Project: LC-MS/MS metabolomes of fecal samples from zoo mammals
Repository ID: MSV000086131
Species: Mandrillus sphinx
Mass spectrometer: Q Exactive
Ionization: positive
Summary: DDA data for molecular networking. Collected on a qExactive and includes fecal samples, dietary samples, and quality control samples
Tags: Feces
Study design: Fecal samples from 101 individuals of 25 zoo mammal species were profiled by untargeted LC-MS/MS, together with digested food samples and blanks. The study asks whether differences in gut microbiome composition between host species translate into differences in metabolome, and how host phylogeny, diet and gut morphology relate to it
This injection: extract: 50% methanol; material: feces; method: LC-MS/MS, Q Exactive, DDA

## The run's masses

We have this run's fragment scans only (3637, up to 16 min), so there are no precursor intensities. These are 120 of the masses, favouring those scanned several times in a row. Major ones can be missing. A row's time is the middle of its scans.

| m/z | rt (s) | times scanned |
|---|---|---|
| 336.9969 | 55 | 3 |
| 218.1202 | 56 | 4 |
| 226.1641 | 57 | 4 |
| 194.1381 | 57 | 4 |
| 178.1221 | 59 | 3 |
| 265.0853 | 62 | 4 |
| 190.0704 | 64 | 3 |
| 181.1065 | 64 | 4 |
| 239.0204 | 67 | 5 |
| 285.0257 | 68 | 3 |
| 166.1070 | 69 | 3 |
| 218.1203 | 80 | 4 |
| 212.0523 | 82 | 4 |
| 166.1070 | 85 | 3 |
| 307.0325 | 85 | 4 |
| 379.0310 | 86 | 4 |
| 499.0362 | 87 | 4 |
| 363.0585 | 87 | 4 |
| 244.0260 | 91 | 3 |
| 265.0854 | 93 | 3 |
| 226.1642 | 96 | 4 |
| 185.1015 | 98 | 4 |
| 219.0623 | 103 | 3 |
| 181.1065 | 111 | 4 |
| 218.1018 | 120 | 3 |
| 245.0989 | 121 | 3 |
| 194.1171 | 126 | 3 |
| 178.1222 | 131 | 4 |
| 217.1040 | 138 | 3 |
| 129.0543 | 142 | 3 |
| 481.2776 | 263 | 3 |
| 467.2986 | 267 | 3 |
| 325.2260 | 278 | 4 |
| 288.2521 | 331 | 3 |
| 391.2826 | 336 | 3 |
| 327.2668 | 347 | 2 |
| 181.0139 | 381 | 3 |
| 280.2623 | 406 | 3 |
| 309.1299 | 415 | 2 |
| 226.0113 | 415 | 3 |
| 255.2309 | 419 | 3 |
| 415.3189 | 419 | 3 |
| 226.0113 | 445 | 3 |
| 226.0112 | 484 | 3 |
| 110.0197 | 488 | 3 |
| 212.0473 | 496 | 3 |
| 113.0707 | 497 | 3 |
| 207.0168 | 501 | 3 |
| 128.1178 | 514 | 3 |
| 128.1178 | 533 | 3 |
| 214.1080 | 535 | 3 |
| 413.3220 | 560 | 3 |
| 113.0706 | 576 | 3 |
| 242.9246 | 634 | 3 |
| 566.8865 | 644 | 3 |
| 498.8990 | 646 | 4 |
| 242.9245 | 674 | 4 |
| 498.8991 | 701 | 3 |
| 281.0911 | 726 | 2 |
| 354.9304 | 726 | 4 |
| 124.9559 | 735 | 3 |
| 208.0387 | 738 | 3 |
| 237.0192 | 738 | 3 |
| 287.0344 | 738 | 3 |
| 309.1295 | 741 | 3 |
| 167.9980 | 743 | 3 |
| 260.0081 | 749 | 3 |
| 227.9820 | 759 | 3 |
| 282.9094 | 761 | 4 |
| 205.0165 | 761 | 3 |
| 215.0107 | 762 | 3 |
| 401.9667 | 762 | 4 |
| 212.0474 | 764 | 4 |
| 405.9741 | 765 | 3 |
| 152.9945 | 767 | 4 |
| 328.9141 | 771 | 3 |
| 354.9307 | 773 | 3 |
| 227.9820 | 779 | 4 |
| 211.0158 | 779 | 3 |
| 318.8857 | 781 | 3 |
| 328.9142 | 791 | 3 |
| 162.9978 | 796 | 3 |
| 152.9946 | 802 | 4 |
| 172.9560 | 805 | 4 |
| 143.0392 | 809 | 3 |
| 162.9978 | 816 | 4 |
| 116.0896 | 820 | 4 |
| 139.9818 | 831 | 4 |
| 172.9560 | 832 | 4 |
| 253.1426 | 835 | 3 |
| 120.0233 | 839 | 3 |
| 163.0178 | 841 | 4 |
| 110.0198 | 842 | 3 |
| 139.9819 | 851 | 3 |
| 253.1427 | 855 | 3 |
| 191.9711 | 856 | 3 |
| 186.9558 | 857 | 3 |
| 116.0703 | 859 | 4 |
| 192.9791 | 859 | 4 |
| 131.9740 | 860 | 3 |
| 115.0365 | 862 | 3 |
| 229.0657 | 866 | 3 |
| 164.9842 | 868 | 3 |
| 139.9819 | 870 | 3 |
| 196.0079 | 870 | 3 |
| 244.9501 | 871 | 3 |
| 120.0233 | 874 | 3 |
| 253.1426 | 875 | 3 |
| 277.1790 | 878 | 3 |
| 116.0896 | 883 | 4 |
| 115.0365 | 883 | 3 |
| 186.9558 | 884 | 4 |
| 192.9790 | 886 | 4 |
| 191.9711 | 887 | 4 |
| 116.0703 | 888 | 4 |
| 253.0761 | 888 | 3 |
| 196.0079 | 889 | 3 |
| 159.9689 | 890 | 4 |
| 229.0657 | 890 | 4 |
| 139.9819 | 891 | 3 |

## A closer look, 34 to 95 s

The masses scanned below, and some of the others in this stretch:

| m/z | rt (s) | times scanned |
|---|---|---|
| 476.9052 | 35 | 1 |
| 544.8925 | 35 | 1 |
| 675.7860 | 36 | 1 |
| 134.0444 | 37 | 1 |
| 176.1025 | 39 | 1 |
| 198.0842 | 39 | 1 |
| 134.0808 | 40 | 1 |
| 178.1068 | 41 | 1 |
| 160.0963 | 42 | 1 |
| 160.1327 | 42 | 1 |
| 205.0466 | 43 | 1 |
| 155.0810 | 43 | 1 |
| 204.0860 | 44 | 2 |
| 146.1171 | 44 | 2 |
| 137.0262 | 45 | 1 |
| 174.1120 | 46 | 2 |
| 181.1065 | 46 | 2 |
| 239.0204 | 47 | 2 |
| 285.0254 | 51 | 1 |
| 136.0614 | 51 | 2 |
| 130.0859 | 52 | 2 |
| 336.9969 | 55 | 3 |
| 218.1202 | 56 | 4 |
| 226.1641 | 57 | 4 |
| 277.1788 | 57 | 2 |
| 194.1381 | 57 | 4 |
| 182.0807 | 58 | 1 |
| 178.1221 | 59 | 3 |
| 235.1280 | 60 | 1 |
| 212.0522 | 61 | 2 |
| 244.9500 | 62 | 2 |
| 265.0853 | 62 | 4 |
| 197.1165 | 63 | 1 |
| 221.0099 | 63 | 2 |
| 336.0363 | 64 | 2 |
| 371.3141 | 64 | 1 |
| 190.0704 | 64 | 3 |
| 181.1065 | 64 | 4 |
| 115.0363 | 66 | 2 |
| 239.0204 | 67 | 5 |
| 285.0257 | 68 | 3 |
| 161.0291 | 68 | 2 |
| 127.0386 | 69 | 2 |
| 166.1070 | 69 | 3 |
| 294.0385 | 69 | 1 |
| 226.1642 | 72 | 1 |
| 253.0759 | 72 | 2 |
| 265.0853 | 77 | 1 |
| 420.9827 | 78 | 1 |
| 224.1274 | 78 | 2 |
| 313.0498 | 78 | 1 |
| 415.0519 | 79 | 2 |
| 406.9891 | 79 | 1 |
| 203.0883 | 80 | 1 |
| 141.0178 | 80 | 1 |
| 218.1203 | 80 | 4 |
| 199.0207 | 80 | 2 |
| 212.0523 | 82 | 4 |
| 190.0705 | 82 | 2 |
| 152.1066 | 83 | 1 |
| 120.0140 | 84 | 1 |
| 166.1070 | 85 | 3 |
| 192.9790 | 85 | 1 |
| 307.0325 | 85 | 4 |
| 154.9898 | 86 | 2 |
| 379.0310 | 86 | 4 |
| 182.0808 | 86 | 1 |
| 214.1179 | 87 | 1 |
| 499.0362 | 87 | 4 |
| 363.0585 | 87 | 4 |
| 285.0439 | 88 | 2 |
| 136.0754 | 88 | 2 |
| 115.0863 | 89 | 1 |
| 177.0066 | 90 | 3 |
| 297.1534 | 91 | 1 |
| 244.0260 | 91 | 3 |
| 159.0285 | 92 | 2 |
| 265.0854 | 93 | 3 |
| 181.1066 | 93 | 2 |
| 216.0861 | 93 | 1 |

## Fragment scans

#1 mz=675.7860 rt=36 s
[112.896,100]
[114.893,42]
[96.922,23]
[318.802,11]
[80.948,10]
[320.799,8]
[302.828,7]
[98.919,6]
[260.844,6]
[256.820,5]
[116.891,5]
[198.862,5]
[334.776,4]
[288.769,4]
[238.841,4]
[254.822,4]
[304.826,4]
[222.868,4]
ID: Likely inorganic or metal-containing ion.

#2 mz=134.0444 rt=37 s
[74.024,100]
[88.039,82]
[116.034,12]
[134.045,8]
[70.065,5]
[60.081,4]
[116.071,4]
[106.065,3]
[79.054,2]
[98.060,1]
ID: Ion formula C4H8NO4+; adduct and structure open.
Peaks:
m/z 134.045 C4H8NO4+ (precursor)
m/z 116.034 C4H6NO3+ (H2O lost)
m/z 88.039 C3H6NO2+ (CH2O2 lost)
m/z 74.024 C2H4NO2+ (C2H4O2 lost)

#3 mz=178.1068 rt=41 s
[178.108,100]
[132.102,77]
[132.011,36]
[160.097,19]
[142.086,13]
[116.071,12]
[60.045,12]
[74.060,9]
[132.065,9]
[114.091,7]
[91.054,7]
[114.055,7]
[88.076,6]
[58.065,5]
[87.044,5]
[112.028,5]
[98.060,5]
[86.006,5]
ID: C7H16NO4+; most likely C7H15NO4 as [M+H]+. No structure assigned.
Ranked candidates for C7H15NO4 [M+H]+:
CC(NC(C)(C)C(=O)O)C(O)O, p=21%
2-[[(2S)-1,1-dihydroxypropan-2-yl]amino]butanoic acid, CCC(NC(C)C(O)O)C(=O)O, p=18%
2-(2,3-dihydroxypropylamino)butanoic acid, CCC(NCC(O)CO)C(=O)O, p=4%
none of these, p=57%
Peaks:
m/z 178.108 C7H16NO4+ (precursor)
m/z 160.097 C7H14NO3+ (H2O lost)
m/z 142.086 C7H12NO2+ (2 H2O lost)
m/z 132.102 C6H14NO2+ (CH2O2 lost)
m/z 132.065 C5H10NO3+ (C2H6O lost)
m/z 116.071 C5H10NO2+ (C2H6O2 lost)
m/z 114.091 C6H12NO+ (CH2O2 + H2O lost)
m/z 114.055 C5H8NO2+
m/z 98.060 C5H8NO+
m/z 88.076 C4H10NO+ (C3H6O3 lost)
m/z 87.044 C4H7O2+ (C3H9NO2 lost)
m/z 74.060 C3H8NO+ (C4H8O3 lost)
m/z 60.045 C2H6NO+ (C5H10O3 lost)
m/z 58.065 C3H8N+ (C4H8O4 lost)

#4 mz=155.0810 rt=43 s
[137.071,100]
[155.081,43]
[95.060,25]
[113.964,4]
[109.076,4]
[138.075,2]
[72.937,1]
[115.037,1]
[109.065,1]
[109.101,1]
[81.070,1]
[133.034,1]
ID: Ion formula C7H11N2O2+; adduct and structure open.
Peaks:
m/z 155.081 C7H11N2O2+ (precursor)
m/z 137.071 C7H9N2O+ (H2O lost)
m/z 95.060 C5H7N2+ (C2H4O2 lost)

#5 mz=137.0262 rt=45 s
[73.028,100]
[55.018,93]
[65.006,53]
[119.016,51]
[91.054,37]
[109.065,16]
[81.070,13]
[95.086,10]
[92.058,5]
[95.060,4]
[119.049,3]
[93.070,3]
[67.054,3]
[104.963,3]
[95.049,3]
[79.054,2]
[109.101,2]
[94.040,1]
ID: C4H9O3S+; most likely C4H8O3S as [M+H]+. No structure assigned. This spectrum alone may not be enough to confirm it.
Ranked candidates for C4H8O3S [M+H]+:
3-methylsulfinylpropanoic acid, C[S+]([O-])CCC(=O)O, p=51%
none of these, p=49%
Peaks:
m/z 119.016 C4H7O2S+ (H2O lost)
m/z 73.028 C3H5O2+ (CH4OS lost)
m/z 65.006 CH5OS+ (C3H4O2 lost)
m/z 55.018 C3H3O+

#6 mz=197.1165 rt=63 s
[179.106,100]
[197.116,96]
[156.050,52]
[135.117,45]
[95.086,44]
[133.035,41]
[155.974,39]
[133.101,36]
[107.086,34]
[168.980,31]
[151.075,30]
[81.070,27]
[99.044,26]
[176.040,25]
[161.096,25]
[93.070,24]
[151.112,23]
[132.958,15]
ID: Ion formula C11H17O3+; adduct and structure open.
Ranked candidates for C11H16O3 [M+H]+:
Loliolide, CC1(C)CC(O)CC2(C)OC(=O)C=C12, p=38%
none of these, p=62%
Peaks:
m/z 197.116 C11H17O3+ (precursor)
m/z 179.106 C11H15O2+ (H2O lost)
m/z 161.096 C11H13O+ (2 H2O lost)
m/z 151.112 C10H15O+ (CH2O2 lost)
m/z 151.075 C9H11O2+ (C2H6O lost)
m/z 135.117 C10H15+ (CH2O3 lost)
m/z 133.101 C10H13+ (CH2O2 + H2O lost)
m/z 107.086 C8H11+ (C3H6O3 lost)
m/z 99.044 C5H7O2+ (C6H10O lost)
m/z 95.086 C7H11+ (C4H6O3 lost)
m/z 93.070 C7H9+ (C4H8O3 lost)
m/z 81.070 C6H9+ (C5H8O3 lost)

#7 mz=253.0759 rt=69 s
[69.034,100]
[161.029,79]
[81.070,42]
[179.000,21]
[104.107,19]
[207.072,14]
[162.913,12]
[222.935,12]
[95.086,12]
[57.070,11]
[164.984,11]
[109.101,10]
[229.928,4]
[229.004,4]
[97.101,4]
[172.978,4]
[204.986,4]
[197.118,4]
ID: Losses from the precursor: CH2O2 to 207.072. Low-mass fragments fit 109.101 C8H13+, 95.086 C7H11+, 81.070 C6H9+, 69.034 C4H5O+, 57.070 C4H9+. Candidate ion formulas, none certain: C8H18N2O3PS+ 0.08.

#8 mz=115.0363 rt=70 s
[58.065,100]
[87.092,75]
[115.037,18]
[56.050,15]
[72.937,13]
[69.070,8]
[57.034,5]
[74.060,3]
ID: Unassigned.

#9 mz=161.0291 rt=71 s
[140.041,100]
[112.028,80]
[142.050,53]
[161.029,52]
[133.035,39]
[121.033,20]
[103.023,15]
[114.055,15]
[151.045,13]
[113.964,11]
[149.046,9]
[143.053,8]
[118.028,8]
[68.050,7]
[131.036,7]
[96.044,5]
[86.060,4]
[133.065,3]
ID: Likely magnesium adduct ion: MgC5H8NO2Na+.

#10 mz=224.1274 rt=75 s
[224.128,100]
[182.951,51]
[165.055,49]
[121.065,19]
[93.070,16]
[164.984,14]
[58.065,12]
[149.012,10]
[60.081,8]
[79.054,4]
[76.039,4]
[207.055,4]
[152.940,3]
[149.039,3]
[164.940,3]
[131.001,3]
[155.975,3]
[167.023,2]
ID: Ion formula C12H18NO3+; adduct and structure open. A better scan would help confirm this.
Ranked candidates for C12H18NO3 [M]+:
tyrosine betaine, C[N+](C)(C)C(Cc1ccc(O)cc1)C(=O)O, p=9%
C[N+](C)(C)CC(OC(=O)O)c1ccccc1 (in silico), p=4%
none of these, p=87%
Peaks:
m/z 224.128 C12H18NO3+ (precursor)
m/z 165.055 C9H9O3+ (C3H9N lost)
m/z 121.065 C8H9O+ (C4H9NO2 lost)
m/z 93.070 C7H9+ (C5H9NO3 lost)
m/z 79.054 C6H7+ (C6H11NO3 lost)
m/z 76.039 C2H6NO2+ (C10H12O lost)
m/z 60.081 C3H10N+ (C9H8O3 lost)
m/z 58.065 C3H8N+ (C9H10O3 lost)

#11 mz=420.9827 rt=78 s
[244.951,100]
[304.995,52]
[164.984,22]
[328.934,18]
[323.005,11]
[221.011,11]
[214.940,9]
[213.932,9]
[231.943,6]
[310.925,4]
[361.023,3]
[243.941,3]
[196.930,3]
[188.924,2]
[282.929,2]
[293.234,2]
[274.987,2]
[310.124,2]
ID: Likely inorganic or metal-containing ion.

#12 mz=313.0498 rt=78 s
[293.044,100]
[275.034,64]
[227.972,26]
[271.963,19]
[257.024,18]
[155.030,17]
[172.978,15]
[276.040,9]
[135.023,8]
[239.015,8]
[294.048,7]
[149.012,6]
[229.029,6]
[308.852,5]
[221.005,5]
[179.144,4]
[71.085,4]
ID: Losses from the precursor: HF to 293.044. Candidate ion formulas, none certain: C17H10FO5+ 0.12.

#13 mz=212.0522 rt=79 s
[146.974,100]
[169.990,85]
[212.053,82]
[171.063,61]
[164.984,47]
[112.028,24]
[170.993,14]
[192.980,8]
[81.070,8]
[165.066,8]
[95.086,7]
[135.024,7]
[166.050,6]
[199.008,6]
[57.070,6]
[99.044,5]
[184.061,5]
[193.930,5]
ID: Ion formula C7H11NNaO5+; adduct and structure open. Another ion of the same compound would help confirm this. Much of the strong signal is not assigned to this ion.

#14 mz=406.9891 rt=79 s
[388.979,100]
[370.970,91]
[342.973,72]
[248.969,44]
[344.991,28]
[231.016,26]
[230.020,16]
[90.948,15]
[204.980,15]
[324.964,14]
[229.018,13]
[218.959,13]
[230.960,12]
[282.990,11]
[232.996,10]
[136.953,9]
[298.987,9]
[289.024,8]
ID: Likely inorganic or metal-containing ion.

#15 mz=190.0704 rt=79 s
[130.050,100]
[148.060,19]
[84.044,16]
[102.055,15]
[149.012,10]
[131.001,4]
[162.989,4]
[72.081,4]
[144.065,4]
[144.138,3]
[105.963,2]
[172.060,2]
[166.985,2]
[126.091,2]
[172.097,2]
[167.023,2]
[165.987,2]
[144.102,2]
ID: Putatively N-acetyl-dl-glutamic acid (C7H11NO5, [M+H]+): CC(=O)NC(CCC(=O)O)C(=O)O.
Peaks:
m/z 172.060 C7H10NO4+ (H2O lost)
m/z 148.060 C5H10NO4+ (C2H2O lost)
m/z 144.065 C6H10NO3+ (CH2O2 lost)
m/z 130.050 C5H8NO3+ from *CC(NC(C)=O)C(=O)O
m/z 102.055 C4H8NO2+ (C3H4O3 lost)
m/z 84.044 C4H6NO+ (C3H6O4 lost)

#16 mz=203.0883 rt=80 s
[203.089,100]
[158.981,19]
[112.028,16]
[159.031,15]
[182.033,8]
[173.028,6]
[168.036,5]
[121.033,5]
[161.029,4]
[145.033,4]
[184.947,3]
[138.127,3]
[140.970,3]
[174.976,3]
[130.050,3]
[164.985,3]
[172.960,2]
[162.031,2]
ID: Tentative composition C7H16NaO5+. Another ion of the same compound would help confirm this.

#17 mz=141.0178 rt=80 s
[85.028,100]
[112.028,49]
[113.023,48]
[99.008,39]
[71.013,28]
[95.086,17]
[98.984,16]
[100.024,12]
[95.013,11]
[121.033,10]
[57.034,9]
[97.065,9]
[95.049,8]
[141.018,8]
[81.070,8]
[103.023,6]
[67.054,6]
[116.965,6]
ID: Ion formula C6H5O4+; adduct and structure open.
Peaks:
m/z 141.018 C6H5O4+ (precursor)
m/z 113.023 C5H5O3+ (CO lost)
m/z 99.008 C4H3O3+ (C2H2O lost)
m/z 95.013 C5H3O2+ (CH2O2 lost)
m/z 85.028 C4H5O2+ (C2O2 lost)
m/z 71.013 C3H3O2+ (C3H2O2 lost)
m/z 57.034 C3H5O+ (C3O3 lost)

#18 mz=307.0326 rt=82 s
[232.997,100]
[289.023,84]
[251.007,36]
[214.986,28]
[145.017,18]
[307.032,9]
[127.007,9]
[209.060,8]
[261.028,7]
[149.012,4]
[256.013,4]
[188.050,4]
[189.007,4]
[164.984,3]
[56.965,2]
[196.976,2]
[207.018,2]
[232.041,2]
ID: Likely metal adduct ion.

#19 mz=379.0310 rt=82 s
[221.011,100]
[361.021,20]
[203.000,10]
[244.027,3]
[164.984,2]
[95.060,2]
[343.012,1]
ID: Losses from the precursor: H2O to 361.021, C6H8O6 to 203.000. Candidate ion formulas, none certain: C16H12ClN2O7+ 0.69; C17H12KN2O6+ 0.11. Top candidate: [M+H]+ of C16H11ClN2O7. Assuming C16H12ClN2O7+: assigned product ions: 361.021 C16H10ClN2O6+, 221.011 C10H6ClN2O2+.

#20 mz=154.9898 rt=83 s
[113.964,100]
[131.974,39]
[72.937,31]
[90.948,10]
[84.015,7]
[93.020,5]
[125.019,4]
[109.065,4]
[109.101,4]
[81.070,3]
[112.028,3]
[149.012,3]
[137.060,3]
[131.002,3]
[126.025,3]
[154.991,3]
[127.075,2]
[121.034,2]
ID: Likely inorganic or metal-containing ion.

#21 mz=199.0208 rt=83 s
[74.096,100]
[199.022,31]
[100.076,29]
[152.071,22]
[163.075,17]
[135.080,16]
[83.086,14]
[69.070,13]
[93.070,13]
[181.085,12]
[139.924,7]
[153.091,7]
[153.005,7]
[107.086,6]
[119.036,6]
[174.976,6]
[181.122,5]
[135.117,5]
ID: C6H8NaO6+; most likely C6H8O6 as [M+Na]+. No structure assigned. Much of the strong signal is not assigned to this ion.

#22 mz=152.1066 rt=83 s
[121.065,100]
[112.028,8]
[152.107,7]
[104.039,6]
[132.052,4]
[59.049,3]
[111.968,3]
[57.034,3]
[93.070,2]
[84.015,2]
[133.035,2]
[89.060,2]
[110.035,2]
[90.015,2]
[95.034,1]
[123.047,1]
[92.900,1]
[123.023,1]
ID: Ion formula C9H14NO+; adduct and structure open.
Peaks:
m/z 152.107 C9H14NO+ (precursor)
m/z 121.065 C8H9O+ (CH5N lost)

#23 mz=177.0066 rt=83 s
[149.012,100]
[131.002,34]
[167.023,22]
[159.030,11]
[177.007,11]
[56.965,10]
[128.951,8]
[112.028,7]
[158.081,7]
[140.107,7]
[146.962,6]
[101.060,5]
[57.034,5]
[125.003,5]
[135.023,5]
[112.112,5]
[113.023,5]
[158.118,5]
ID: Likely metal adduct ion.

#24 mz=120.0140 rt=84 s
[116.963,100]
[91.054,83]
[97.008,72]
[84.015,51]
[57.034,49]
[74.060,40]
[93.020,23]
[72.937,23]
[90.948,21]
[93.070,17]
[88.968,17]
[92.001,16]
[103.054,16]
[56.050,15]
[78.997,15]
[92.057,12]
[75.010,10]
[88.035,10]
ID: No confident match or formula.

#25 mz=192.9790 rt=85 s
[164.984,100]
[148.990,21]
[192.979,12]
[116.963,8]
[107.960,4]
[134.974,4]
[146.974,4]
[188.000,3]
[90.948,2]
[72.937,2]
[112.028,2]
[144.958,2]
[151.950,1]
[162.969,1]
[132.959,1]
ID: Likely inorganic or metal-containing ion.

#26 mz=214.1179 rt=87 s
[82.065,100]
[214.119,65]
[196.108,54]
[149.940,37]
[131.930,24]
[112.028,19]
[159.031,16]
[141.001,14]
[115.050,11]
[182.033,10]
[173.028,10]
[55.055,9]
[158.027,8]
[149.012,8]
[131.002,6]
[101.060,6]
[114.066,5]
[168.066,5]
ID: Tentative composition C9H16N3O3+.
Peaks:
m/z 214.119 C9H16N3O3+ (precursor)
m/z 196.108 C9H14N3O2+ (H2O lost)
m/z 168.066 C8H10NO3+ (CH6N2 lost)
m/z 115.050 C4H7N2O2+ (C5H9NO lost)
m/z 114.066 C4H8N3O+ (C5H8O2 lost)
m/z 101.060 C5H9O2+ (C4H7N3O lost)
m/z 82.065 C5H8N+ (C4H8N2O3 lost)
m/z 55.055 C4H7+ (C5H9N3O3 lost)

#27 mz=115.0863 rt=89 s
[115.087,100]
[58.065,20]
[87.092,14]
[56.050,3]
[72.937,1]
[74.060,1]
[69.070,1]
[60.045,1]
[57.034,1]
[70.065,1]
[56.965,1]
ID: Tentatively 1,3-Dimethyl-2-imidazolidinone, CN1CCN(C)C1=O (C5H10N2O, [M+H]+).
Ranked candidates for C5H10N2O [M+H]+:
1,3-Dimethyl-2-imidazolidinone, CN1CCN(C)C1=O, p=68%
1-methylpiperazin-2-one, CN1CCNCC1=O, p=7%
none of these, p=25%
Peaks:
m/z 115.087 C5H11N2O+ (precursor)
m/z 87.092 C4H11N2+ (CO lost)
m/z 74.060 C3H8NO+ (C2H3N lost)
m/z 60.045 C2H6NO+ (C3H5N lost)
m/z 58.065 C3H8N+ (C2H3NO lost)
m/z 56.050 C3H6N+ (C2H5NO lost)

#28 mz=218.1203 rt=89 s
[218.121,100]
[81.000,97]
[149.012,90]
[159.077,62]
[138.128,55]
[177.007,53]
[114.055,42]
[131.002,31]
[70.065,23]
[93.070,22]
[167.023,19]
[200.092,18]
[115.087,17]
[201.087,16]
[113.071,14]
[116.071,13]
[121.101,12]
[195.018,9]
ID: Ion formula C10H20NO2S+; adduct and structure open. A better scan would help confirm this.

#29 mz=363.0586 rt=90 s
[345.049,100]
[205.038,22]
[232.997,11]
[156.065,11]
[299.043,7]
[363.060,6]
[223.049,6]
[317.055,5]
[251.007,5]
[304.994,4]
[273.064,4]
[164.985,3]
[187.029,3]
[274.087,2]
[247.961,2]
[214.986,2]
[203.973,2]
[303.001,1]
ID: Losses from the precursor: H2O to 345.049. Low-mass fragments fit 156.065 C7H10NO3+.

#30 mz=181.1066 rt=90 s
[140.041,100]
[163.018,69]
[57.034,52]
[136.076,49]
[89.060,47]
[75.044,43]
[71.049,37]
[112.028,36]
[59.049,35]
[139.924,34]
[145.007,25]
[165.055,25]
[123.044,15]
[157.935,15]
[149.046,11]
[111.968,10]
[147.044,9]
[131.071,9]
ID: C7H17O5+; most likely C7H16O5 as [M+H]+. No structure assigned. Much of the strong signal is not assigned to this ion.

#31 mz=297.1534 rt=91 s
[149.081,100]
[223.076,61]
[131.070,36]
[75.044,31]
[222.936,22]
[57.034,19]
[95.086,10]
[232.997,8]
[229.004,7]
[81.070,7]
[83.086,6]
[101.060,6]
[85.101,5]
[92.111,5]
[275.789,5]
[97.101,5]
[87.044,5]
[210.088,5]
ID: Tentative composition C12H25O8+.
Peaks:
m/z 149.081 C6H13O4+ (C6H12O4 lost)
m/z 131.070 C6H11O3+ (C6H14O5 lost)
m/z 101.060 C5H9O2+ (C7H16O6 lost)
m/z 97.101 C7H13+
m/z 95.086 C7H11+
m/z 87.044 C4H7O2+
m/z 85.101 C6H13+
m/z 83.086 C6H11+
m/z 81.070 C6H9+
m/z 75.044 C3H7O2+
m/z 57.034 C3H5O+

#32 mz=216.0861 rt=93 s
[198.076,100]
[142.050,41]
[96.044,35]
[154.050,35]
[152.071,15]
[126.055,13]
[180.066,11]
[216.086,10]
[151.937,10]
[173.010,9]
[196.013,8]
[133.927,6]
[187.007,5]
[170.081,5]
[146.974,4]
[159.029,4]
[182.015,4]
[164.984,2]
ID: C9H14NO5+; most likely C9H13NO5 as [M+H]+. No structure assigned.
Ranked candidates for C9H13NO5 [M+H]+:
O=C1C2CCC(O2)C(=O)N1CC(O)CO, p=38%
O=C1C2CCC(O2)C(=O)N1C(CO)CO, p=7%
CC1CC(=O)N(C(C(=O)O)C(C)O)C1=O, p=4%
none of these, p=51%
Peaks:
m/z 216.086 C9H14NO5+ (precursor)
m/z 198.076 C9H12NO4+ (H2O lost)
m/z 180.066 C9H10NO3+ (2 H2O lost)
m/z 170.081 C8H12NO3+ (CH2O2 lost)
m/z 154.050 C7H8NO3+ (C2H6O2 lost)
m/z 152.071 C8H10NO2+ (CH2O2 + H2O lost)
m/z 142.050 C6H8NO3+ (C3H6O2 lost)
m/z 126.055 C6H8NO2+ (C3H6O3 lost)
m/z 96.044 C5H6NO+ (C4H8O4 lost)

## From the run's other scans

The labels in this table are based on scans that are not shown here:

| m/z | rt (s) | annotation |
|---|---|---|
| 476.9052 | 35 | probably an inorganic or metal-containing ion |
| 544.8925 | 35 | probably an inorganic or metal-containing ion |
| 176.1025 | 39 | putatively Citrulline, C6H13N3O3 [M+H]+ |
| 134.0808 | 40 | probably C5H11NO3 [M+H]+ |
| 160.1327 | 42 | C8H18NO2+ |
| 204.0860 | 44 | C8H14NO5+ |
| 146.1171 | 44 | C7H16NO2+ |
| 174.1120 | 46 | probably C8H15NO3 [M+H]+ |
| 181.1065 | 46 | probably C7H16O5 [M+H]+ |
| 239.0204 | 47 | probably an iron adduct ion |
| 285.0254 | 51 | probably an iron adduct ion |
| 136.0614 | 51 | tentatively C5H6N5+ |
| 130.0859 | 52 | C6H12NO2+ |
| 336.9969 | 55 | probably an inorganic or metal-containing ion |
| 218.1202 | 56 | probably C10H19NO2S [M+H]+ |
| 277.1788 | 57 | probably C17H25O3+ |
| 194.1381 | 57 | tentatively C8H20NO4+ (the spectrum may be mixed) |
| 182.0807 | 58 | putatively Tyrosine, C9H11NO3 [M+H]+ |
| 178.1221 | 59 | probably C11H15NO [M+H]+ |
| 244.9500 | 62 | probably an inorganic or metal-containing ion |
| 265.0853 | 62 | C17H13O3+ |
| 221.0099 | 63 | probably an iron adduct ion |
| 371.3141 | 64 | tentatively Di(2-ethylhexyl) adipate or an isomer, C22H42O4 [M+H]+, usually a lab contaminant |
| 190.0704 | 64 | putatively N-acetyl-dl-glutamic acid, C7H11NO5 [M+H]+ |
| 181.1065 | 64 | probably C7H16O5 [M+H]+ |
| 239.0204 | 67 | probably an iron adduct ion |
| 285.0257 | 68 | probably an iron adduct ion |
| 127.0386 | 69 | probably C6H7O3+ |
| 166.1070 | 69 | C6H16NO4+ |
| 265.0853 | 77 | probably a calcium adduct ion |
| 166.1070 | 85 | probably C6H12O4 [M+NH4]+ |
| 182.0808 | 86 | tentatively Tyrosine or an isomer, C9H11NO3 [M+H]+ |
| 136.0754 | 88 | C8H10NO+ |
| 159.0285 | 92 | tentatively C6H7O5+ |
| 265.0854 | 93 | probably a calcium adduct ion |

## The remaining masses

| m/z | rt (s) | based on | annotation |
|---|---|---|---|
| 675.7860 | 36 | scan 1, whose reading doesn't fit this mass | unassigned |
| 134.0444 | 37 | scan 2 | C4H8NO4+ |
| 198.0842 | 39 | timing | probably [M+Na]+ of the molecule that gives 176.1025 (putatively Citrulline) |
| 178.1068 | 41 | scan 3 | probably C7H15NO4 [M+H]+ |
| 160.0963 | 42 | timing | probably [M+H-H2O]+ of the molecule that gives 178.1068 (C7H15NO4) |
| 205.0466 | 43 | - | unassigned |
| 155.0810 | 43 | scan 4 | C7H11N2O2+ |
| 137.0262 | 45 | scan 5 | probably C4H8O3S [M+H]+ |
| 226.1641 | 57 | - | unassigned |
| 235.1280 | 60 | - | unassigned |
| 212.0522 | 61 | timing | probably [M+Na]+ of the molecule that gives 190.0704 (putatively N-acetyl-dl-glutamic acid) |
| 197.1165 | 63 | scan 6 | C11H17O3+ |
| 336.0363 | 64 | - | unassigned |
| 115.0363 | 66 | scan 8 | unassigned |
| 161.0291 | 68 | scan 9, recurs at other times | probably a magnesium adduct ion (perhaps background, or a peak's tail) |
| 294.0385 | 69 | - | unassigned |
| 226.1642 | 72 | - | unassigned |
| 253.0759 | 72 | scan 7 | unassigned |
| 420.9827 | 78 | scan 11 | probably an inorganic or metal-containing ion |
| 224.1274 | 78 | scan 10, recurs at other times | probably C12H18NO3+ (perhaps background, or a peak's tail) |
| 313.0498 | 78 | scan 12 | unassigned |
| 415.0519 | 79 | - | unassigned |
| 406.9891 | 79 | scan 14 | probably an inorganic or metal-containing ion |
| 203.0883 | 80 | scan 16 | tentatively C7H16NaO5+ |
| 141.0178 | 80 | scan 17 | C6H5O4+ |
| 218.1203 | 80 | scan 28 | probably C10H20NO2S+ |
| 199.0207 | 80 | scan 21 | probably C6H8O6 [M+Na]+ (the spectrum may be mixed) |
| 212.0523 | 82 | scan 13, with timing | probably [M+Na]+ of the molecule that gives 190.0705 (putatively N-acetyl-dl-glutamic acid) |
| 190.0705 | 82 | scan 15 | putatively N-acetyl-dl-glutamic acid, C7H11NO5 [M+H]+ |
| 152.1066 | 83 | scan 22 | C9H14NO+ |
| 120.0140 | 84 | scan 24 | unassigned |
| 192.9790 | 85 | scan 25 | probably an inorganic or metal-containing ion |
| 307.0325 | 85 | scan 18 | probably a metal adduct ion |
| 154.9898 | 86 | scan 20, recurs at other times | probably an inorganic or metal-containing ion (perhaps background, or a peak's tail) |
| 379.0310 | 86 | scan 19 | unassigned |
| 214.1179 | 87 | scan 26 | tentatively C9H16N3O3+ |
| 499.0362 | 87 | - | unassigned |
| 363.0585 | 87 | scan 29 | unassigned |
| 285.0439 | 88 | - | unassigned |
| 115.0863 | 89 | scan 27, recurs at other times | tentatively 1,3-Dimethyl-2-imidazolidinone, C5H10N2O [M+H]+ (perhaps background, or a peak's tail) |
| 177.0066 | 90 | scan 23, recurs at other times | probably a metal adduct ion (perhaps background, or a peak's tail) |
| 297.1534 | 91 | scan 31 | tentatively C12H25O8+ |
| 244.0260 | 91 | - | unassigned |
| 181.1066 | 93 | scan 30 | probably C7H16O5 [M+H]+ (the spectrum may be mixed) |
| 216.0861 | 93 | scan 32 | probably C9H13NO5 [M+H]+ |

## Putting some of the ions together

- At 39 s, 2 masses probably come from one molecule, putatively Citrulline (C6H13N3O3): 176.1025 [M+H]+ and 198.0842 [M+Na]+.
- At 41 s, 2 masses probably come from one molecule, C7H15NO4: 178.1068 [M+H]+ and 160.0963 [M+H-H2O]+.
- At 64 s, 2 masses probably come from one molecule, putatively N-acetyl-dl-glutamic acid (C7H11NO5): 190.0704 [M+H]+ and 212.0522 [M+Na]+.
- At 82 s, 2 masses probably come from one molecule, putatively N-acetyl-dl-glutamic acid (C7H11NO5): 190.0705 [M+H]+ and 212.0523 [M+Na]+.